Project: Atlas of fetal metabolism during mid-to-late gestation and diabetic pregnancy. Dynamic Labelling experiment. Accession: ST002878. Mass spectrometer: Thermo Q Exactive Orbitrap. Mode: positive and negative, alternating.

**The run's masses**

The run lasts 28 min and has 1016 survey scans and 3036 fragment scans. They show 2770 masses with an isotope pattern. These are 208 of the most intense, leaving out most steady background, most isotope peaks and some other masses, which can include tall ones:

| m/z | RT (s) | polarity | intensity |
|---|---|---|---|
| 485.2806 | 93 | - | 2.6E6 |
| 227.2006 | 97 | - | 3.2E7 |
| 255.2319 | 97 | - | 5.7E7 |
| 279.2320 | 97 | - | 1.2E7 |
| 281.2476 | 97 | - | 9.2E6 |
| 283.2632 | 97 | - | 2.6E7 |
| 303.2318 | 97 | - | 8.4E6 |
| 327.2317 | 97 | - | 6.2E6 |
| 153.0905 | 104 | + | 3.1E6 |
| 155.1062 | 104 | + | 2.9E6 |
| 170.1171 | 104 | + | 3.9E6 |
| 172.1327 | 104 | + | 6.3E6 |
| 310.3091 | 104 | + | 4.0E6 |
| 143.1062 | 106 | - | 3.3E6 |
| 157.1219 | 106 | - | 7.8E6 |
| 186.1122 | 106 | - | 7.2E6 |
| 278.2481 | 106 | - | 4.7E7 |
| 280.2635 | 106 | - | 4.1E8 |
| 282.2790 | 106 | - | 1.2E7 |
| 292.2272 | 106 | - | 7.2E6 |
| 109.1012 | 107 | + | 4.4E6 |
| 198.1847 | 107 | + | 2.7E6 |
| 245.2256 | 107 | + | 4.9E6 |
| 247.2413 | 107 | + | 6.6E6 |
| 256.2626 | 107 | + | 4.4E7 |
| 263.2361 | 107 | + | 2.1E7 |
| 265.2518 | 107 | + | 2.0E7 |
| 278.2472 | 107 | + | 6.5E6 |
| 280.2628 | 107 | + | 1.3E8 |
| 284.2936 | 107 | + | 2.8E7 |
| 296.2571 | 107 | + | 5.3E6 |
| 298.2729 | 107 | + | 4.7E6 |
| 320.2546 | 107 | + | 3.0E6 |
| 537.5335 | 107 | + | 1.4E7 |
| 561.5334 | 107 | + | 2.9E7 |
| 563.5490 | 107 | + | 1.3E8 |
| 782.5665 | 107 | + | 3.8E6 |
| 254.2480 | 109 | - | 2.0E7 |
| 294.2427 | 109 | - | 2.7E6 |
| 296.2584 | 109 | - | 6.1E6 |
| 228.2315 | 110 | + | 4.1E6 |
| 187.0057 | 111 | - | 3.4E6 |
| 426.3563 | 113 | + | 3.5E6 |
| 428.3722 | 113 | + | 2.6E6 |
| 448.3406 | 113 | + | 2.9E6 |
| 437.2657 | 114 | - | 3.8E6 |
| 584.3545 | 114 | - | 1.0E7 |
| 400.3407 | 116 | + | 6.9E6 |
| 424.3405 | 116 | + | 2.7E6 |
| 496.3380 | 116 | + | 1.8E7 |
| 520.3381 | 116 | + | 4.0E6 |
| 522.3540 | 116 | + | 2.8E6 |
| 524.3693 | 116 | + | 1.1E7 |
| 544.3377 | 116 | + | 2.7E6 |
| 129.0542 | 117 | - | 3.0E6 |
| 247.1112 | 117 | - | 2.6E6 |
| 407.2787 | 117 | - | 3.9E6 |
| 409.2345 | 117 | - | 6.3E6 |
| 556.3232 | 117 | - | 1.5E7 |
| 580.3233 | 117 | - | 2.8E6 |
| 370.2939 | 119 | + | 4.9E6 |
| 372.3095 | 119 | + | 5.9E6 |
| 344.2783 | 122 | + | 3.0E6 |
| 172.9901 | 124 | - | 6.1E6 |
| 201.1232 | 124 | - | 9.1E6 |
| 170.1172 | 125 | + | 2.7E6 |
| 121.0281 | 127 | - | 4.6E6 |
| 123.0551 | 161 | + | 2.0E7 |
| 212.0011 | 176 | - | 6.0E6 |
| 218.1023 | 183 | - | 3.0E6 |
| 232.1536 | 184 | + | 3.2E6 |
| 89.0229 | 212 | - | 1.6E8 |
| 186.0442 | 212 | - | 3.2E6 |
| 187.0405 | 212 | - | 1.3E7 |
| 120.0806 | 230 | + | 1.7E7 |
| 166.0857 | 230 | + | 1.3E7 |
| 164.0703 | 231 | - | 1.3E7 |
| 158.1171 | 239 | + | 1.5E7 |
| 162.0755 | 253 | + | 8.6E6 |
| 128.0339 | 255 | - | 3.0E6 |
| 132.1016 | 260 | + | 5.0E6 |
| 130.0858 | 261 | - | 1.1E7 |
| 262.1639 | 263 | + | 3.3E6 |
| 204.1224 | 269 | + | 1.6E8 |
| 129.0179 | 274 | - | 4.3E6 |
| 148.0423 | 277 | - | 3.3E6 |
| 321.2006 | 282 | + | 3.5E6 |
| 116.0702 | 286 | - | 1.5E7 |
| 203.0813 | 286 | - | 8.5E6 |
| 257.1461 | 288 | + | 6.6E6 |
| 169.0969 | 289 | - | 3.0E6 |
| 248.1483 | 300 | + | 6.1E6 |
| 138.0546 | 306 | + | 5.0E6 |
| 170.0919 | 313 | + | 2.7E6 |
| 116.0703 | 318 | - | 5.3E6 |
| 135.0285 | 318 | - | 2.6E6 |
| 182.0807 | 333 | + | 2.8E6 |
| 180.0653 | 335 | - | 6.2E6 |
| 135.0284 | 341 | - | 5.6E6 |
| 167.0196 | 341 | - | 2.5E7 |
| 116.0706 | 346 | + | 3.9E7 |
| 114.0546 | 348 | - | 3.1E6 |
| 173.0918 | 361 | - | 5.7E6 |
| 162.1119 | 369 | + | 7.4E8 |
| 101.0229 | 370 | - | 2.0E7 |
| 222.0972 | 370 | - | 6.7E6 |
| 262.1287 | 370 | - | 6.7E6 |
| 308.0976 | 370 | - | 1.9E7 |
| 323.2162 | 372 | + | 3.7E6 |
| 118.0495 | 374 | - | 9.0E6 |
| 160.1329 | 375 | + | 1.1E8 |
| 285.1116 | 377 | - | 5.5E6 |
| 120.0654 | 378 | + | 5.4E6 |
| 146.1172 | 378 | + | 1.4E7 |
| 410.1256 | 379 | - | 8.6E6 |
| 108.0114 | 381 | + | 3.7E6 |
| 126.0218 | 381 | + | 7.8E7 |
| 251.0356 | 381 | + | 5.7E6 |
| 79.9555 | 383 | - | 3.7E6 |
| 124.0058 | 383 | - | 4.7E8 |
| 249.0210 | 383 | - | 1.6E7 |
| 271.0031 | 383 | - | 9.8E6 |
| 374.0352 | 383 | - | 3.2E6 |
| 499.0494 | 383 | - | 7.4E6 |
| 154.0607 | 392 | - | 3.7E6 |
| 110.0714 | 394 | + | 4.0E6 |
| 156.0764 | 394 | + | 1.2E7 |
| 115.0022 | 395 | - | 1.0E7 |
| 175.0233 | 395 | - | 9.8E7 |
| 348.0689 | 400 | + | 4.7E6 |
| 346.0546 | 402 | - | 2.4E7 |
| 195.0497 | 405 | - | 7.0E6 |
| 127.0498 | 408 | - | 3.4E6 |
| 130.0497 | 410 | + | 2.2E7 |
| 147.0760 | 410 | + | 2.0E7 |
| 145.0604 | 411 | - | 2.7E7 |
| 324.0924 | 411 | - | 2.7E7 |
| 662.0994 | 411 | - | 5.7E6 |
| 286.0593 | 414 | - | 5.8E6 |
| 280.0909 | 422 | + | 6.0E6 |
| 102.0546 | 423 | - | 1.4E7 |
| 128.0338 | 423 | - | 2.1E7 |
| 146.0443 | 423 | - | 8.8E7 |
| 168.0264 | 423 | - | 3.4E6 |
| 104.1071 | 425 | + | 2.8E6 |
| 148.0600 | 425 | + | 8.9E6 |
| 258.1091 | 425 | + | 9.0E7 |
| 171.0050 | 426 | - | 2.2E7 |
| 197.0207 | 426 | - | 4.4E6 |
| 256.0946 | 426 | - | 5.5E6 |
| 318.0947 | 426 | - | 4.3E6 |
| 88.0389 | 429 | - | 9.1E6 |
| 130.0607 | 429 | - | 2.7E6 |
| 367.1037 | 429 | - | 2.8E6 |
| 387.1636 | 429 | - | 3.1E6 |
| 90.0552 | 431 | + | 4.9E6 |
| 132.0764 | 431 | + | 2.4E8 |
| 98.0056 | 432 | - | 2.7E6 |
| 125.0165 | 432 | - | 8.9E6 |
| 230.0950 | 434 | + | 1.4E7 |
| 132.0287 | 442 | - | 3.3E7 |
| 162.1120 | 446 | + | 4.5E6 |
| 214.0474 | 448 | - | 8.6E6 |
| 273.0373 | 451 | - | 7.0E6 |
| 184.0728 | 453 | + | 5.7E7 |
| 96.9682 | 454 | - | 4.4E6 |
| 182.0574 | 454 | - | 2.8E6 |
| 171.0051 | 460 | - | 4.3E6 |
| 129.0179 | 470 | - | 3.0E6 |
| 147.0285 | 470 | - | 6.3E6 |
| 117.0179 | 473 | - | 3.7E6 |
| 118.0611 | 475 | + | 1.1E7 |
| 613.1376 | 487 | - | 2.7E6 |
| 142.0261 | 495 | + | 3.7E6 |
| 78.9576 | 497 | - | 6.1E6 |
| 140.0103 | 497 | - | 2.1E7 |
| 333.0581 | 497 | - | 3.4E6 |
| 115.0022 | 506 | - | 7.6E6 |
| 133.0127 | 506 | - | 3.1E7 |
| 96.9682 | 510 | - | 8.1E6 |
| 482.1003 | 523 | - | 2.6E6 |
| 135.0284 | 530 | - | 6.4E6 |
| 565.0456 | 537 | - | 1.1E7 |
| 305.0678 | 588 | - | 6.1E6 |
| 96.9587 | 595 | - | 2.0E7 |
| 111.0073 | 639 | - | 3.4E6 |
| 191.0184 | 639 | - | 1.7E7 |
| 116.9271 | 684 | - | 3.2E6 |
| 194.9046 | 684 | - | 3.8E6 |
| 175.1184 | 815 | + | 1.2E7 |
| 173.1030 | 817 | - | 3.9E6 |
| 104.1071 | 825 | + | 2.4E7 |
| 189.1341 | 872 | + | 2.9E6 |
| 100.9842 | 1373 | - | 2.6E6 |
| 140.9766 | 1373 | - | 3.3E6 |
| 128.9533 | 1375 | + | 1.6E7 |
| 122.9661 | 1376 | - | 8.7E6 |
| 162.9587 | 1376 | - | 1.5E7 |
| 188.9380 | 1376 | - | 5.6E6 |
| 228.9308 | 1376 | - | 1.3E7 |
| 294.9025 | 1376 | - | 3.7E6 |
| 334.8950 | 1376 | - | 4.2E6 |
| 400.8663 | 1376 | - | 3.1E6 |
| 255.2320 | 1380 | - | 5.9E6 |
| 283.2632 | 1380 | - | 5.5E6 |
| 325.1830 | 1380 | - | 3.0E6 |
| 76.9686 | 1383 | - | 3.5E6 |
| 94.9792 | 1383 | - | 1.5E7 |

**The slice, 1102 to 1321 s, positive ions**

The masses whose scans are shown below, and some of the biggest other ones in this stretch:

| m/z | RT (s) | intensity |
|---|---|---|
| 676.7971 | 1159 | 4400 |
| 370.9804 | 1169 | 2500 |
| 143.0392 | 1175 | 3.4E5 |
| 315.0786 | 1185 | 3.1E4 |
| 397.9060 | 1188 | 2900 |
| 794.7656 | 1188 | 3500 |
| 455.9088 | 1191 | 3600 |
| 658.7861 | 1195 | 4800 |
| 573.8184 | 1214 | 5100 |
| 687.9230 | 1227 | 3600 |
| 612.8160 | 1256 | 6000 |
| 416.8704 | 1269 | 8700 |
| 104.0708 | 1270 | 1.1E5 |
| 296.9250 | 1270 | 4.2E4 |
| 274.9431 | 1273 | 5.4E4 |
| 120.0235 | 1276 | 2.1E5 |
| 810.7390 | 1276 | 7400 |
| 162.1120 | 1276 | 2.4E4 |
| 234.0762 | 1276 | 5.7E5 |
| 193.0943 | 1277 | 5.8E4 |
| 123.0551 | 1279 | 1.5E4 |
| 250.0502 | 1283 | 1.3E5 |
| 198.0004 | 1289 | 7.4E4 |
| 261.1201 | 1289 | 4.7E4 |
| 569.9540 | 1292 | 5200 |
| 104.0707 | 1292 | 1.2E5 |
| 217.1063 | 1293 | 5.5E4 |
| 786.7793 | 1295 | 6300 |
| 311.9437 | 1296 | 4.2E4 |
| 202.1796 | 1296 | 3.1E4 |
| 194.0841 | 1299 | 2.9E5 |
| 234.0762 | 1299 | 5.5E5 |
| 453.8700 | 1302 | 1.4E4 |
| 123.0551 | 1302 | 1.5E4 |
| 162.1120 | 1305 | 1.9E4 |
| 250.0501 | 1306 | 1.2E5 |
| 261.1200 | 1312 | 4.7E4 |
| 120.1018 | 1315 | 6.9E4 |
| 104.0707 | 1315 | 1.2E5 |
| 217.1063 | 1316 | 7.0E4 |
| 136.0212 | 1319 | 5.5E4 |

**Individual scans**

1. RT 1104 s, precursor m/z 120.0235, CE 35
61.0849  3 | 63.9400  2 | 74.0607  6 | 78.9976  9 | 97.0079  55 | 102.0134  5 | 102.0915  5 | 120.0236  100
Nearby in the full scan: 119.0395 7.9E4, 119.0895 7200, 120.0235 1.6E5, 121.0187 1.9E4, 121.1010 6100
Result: No confident match or formula.

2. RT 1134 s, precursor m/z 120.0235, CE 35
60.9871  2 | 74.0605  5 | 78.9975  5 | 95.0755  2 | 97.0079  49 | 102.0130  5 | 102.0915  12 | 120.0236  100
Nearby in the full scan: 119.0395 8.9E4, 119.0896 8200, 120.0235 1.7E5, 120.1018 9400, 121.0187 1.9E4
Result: Precursor loses H2O to 102.0130.

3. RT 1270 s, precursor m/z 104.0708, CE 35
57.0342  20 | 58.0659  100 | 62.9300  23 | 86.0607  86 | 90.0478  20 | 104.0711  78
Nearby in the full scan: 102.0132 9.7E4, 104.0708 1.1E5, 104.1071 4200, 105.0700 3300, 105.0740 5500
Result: Tentatively 3-aminoisobutanoic acid, CC(CN)C(=O)O or a related isomer (C4H9NO2, [M+H]+). Confidence 0.56.
Chance of each structure for C4H9NO2 [M+H]+: 0.48 3-aminoisobutanoic acid, CC(CN)C(=O)O; 0.52 none of these
Peak assignments: m/z 57.0342 C3H5O+ loss of CH5NO; m/z 58.0659 C3H8N+ loss of CH2O2; m/z 86.0607 C4H8NO+ loss of H2O; m/z 104.0711 precursor

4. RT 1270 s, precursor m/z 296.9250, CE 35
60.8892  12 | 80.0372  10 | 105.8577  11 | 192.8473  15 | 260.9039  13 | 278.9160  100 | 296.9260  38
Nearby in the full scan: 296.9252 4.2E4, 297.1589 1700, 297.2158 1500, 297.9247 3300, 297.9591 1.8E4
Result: Precursor loses H2O to 278.9160, 2 H2O to 260.9039.

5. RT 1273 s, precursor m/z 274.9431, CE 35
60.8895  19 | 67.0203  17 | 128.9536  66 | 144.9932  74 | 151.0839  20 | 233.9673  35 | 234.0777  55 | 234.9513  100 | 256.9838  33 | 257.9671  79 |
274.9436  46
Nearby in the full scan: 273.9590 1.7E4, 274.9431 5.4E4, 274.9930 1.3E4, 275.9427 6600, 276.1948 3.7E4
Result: Likely inorganic or metal-containing ion. Confidence 0.80.

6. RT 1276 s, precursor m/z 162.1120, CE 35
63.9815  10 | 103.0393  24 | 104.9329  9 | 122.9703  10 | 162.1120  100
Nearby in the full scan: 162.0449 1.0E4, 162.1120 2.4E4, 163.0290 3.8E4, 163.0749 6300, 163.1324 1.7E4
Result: The ion is C7H16NO3+.

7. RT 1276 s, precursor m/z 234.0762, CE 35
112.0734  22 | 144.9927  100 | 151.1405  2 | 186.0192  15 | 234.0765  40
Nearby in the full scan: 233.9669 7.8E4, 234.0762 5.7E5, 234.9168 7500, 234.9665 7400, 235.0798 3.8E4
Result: Tentatively C[N+](C)(CCO)CCCS(=O)(=O)[O-] (C7H17NO4S, [M+Na]+). Confidence 0.53. Likely class: Organic sulfonic acids and derivatives.
Chance of each structure for C7H17NO4S [M+Na]+: 0.53 C[N+](C)(CCO)CCCS(=O)(=O)[O-]; 0.47 none of these
Peak assignments: m/z 112.0734 C4H11NNaO+ loss of C3H6O3S; m/z 144.9927 C3H6NaO3S+ loss of C4H11NO; m/z 234.0765 precursor

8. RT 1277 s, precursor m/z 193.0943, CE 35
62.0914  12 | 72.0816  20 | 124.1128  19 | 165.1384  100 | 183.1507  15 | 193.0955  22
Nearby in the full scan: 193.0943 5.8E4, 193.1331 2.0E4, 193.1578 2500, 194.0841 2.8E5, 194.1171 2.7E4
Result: The ion is C8H14N2NaO2+. Another ion of the same compound would help confirm this. Some main peaks are unassigned, so the spectrum may be mixed.

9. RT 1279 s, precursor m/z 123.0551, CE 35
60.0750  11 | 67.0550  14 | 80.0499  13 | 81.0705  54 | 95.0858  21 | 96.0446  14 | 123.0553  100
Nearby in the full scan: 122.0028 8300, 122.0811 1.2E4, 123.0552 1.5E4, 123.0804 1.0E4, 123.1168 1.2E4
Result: The ion is C6H7N2O+. The spectrum may be mixed.

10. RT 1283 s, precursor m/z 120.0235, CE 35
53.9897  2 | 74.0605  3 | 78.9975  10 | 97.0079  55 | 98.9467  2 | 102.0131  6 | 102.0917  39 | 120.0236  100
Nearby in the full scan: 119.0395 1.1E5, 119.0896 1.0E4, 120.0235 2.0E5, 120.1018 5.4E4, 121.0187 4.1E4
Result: Precursor loses H2O to 102.0131.

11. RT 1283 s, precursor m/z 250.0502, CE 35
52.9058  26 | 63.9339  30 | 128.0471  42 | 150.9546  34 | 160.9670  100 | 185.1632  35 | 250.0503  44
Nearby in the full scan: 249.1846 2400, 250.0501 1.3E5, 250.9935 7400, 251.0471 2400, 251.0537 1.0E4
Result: Likely inorganic or metal-containing ion. Confidence 0.65.

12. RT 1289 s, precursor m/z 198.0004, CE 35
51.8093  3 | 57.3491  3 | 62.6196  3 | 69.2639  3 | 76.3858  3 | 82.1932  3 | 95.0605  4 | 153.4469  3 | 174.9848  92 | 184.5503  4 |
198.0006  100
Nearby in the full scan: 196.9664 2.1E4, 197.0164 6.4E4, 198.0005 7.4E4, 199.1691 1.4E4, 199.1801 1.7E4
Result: Likely inorganic or metal-containing ion. This scan alone may not settle the call. Confidence 0.78.

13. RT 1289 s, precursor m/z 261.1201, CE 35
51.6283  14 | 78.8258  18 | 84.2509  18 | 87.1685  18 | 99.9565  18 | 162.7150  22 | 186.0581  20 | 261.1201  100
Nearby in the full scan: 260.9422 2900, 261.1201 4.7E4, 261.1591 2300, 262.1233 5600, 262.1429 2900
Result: The ion is C12H18N2NaO3+. Another ion of the same compound would help confirm this. Some main peaks are unassigned, so the spectrum may be mixed.

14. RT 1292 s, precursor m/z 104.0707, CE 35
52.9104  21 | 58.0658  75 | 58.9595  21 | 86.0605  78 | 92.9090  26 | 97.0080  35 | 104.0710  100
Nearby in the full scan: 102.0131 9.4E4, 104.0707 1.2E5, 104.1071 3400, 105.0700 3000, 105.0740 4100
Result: Tentative composition C4H10NO2+. Confidence 0.66.
Chance of each structure for C4H9NO2 [M+H]+: 0.11 1-amino-1-hydroxybutan-2-one, CCC(=O)C(N)O; 0.89 none of these
Peak assignments: m/z 58.0658 C3H8N+ loss of CH2O2; m/z 86.0605 C4H8NO+ loss of H2O; m/z 104.0710 precursor

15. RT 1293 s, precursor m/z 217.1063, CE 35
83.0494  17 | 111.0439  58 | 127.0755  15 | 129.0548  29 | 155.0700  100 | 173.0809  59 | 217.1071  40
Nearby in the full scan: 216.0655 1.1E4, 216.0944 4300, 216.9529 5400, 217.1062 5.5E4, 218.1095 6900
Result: Tentatively Lactone G (AA-DEG), O=C1CCCCC(=O)OCCOCCO1 or a related isomer (C10H16O5, [M+H]+). Confidence 0.61.
Chance of each structure for C10H16O5 [M+H]+: 0.31 Lactone G (AA-DEG), O=C1CCCCC(=O)OCCOCCO1; 0.69 none of these
Peak assignments: m/z 83.0494 C5H7O+ loss of C5H10O4; m/z 111.0439 C6H7O2+ loss of C4H10O3; m/z 127.0755 C7H11O2+ loss of C3H6O3; m/z 129.0548 C6H9O3+ loss of C4H8O2; m/z 155.0700 C8H11O3+ loss of C2H6O2; m/z 173.0809 C8H13O4+ loss of C2H4O; m/z 217.1071 precursor

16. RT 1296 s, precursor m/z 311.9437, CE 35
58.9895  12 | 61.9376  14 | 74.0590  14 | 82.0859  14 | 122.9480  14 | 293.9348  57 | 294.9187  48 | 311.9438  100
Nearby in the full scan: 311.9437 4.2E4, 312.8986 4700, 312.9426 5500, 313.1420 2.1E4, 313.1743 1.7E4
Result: Likely inorganic or metal-containing ion. Confidence 0.65.

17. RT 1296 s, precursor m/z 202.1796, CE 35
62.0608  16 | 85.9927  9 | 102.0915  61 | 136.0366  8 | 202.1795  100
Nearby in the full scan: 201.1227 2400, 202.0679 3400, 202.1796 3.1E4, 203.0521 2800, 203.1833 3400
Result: Likely 4-Hydroxy-1-(2-hydroxyethyl)-2,2,6,6-tetramethylpiperidine, CC1(C)CC(O)CC(C)(C)N1CCO (C11H23NO2, [M+H]+). Confidence 0.77.
Chance of each structure for C11H23NO2 [M+H]+: 0.77 4-Hydroxy-1-(2-hydroxyethyl)-2,2,6,6-tetramethylpiperidine, CC1(C)CC(O)CC(C)(C)N1CCO; 0.03 1-(methoxymethyl)-2,2,6,6-tetramethylpiperidin-4-ol, COCN1C(C)(C)CC(O)CC1(C)C; 0.20 none of these
Peak assignments: m/z 62.0608 C2H8NO+ loss of C9H16O; m/z 102.0915 C5H12NO+ loss of C6H12O; m/z 202.1795 precursor

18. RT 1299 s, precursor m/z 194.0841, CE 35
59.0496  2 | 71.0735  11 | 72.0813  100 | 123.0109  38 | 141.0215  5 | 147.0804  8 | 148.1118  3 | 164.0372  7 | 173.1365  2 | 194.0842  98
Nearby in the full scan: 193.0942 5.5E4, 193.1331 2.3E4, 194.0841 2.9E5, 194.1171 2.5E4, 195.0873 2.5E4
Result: Tentative composition C7H16NO3S+. Confidence 0.77.
Peak assignments: m/z 72.0813 C4H10N+ loss of C3H6O3S; m/z 123.0109 C3H7O3S+ loss of C4H9N; m/z 164.0372 C5H10NO3S+ loss of C2H6; m/z 194.0842 precursor

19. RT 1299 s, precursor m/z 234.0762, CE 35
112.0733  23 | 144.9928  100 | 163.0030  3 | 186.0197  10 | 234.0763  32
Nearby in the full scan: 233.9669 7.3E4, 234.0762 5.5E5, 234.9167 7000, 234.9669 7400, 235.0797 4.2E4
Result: Tentatively C[N+](C)(CCO)CCCS(=O)(=O)[O-] (C7H17NO4S, [M+Na]+). Confidence 0.53.
Chance of each structure for C7H17NO4S [M+Na]+: 0.53 C[N+](C)(CCO)CCCS(=O)(=O)[O-]; 0.47 none of these
Peak assignments: m/z 112.0733 C4H11NNaO+ loss of C3H6O3S; m/z 144.9928 C3H6NaO3S+ loss of C4H11NO; m/z 234.0763 precursor

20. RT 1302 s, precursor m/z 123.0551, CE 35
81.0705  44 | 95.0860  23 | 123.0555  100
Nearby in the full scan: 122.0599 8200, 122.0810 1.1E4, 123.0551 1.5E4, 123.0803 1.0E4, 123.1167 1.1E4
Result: The ion is C6H7N2O+. This scan alone may not settle the call. The spectrum may be mixed.

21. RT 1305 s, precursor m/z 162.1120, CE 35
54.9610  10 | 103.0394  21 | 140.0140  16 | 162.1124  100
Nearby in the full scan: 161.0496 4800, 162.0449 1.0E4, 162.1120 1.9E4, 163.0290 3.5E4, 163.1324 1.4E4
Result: The ion is C7H16NO3+.

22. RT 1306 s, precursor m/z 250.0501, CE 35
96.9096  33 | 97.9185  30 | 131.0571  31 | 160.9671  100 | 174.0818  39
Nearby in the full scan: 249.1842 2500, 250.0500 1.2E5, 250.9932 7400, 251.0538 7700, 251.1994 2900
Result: Likely inorganic or metal-containing ion. Confidence 0.65.

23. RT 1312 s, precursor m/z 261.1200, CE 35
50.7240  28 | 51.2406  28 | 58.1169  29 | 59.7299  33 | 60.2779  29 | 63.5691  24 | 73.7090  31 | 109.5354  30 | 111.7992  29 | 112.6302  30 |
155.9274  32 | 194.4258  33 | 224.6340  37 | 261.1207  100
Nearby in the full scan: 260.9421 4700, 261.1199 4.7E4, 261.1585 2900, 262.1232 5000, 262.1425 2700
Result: The ion is C12H18N2NaO3+. Another ion of the same compound would help confirm this. Some main peaks are unassigned, so the spectrum may be mixed.

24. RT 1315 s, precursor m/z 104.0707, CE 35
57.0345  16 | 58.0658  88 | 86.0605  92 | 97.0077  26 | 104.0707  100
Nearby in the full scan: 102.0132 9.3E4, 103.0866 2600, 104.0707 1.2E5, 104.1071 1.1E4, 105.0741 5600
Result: Tentatively 3-aminoisobutanoic acid, CC(CN)C(=O)O or a related isomer (C4H9NO2, [M+H]+). Confidence 0.57.
Chance of each structure for C4H9NO2 [M+H]+: 0.49 3-aminoisobutanoic acid, CC(CN)C(=O)O; 0.51 none of these
Peak assignments: m/z 58.0658 C3H8N+ loss of CH2O2; m/z 86.0605 C4H8NO+ loss of H2O; m/z 104.0707 precursor

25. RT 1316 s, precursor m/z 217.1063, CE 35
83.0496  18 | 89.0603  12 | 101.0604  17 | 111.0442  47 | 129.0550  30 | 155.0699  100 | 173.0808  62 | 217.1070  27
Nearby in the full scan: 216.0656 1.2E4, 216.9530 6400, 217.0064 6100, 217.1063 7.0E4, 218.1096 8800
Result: Tentatively Lactone G (AA-DEG), O=C1CCCCC(=O)OCCOCCO1 or a related isomer (C10H16O5, [M+H]+). Confidence 0.62.
Chance of each structure for C10H16O5 [M+H]+: 0.31 Lactone G (AA-DEG), O=C1CCCCC(=O)OCCOCCO1; 0.69 none of these
Peak assignments: m/z 83.0496 C5H7O+ loss of C5H10O4; m/z 89.0603 C4H9O2+ loss of C6H8O3; m/z 101.0604 C5H9O2+ loss of C5H8O3; m/z 111.0442 C6H7O2+ loss of C4H10O3; m/z 129.0550 C6H9O3+ loss of C4H8O2; m/z 155.0699 C8H11O3+ loss of C2H6O2; m/z 173.0808 C8H13O4+ loss of C2H4O; m/z 217.1070 precursor

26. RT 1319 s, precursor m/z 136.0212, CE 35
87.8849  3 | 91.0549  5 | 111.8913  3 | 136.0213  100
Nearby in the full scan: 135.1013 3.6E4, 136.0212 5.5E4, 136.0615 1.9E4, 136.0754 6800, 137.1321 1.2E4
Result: Tentative composition C7H6NS+.

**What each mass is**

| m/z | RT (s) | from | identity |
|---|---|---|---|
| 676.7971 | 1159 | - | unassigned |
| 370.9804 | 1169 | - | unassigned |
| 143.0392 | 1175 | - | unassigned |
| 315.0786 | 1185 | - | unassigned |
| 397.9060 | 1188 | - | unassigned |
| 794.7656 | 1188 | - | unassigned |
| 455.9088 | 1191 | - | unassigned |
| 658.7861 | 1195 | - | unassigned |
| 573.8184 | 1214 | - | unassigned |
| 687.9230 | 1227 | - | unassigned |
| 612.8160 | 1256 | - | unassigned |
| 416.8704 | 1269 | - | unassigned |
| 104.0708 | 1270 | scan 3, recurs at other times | tentatively 3-aminoisobutanoic acid or an isomer, C4H9NO2 [M+H]+ (perhaps background, or a peak's tail) |
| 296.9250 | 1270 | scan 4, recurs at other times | unassigned (perhaps background, or a peak's tail) |
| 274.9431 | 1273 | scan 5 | probably an inorganic or metal-containing ion |
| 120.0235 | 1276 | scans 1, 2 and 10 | unassigned |
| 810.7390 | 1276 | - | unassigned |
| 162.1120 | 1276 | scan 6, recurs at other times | probably C7H16NO3+ (perhaps background, or a peak's tail) |
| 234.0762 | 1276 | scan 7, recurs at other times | tentatively C[N+](C)(CCO)CCCS(=O)(=O)[O-], C7H17NO4S [M+Na]+, usually a lab contaminant (perhaps background, or a peak's tail) |
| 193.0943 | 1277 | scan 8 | probably C8H14N2NaO2+ (the spectrum may be mixed) |
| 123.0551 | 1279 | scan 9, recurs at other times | probably C6H7N2O+ (the spectrum may be mixed) (perhaps background, or a peak's tail) |
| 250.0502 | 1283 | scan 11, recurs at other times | probably an inorganic or metal-containing ion (perhaps background, or a peak's tail) |
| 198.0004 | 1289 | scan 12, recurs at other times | probably an inorganic or metal-containing ion (perhaps background, or a peak's tail) |
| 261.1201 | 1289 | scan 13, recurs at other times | probably C12H18N2NaO3+ (the spectrum may be mixed) (perhaps background, or a peak's tail) |
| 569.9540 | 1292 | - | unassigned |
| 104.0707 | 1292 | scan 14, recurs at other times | tentatively C4H10NO2+ (perhaps background, or a peak's tail) |
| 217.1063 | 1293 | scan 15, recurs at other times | tentatively Lactone G (AA-DEG) or an isomer, C10H16O5 [M+H]+, usually a lab contaminant (perhaps background, or a peak's tail) |
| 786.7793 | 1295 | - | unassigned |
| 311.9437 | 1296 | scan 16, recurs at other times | probably an inorganic or metal-containing ion (perhaps background, or a peak's tail) |
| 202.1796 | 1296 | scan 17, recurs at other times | likely 4-Hydroxy-1-(2-hydroxyethyl)-2,2,6,6-tetramethylpiperidine, C11H23NO2 [M+H]+, usually a lab contaminant (perhaps background, or a peak's tail) |
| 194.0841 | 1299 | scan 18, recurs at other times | tentatively C7H16NO3S+ (perhaps background, or a peak's tail) |
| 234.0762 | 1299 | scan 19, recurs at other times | tentatively C[N+](C)(CCO)CCCS(=O)(=O)[O-], C7H17NO4S [M+Na]+, usually a lab contaminant (perhaps background, or a peak's tail) |
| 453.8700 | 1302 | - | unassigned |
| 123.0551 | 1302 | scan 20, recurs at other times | probably C6H7N2O+ (the spectrum may be mixed) (perhaps background, or a peak's tail) |
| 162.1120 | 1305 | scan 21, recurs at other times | probably C7H16NO3+ (perhaps background, or a peak's tail) |
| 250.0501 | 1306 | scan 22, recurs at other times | probably an inorganic or metal-containing ion (perhaps background, or a peak's tail) |
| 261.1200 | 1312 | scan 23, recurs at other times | probably C12H18N2NaO3+ (the spectrum may be mixed) (perhaps background, or a peak's tail) |
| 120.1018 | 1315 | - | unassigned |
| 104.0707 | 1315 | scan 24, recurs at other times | tentatively 3-aminoisobutanoic acid or an isomer, C4H9NO2 [M+H]+ (perhaps background, or a peak's tail) |
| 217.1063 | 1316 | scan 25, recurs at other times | tentatively Lactone G (AA-DEG) or an isomer, C10H16O5 [M+H]+, usually a lab contaminant (perhaps background, or a peak's tail) |
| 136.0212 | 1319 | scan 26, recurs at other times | tentatively C7H6NS+ (perhaps background, or a peak's tail) |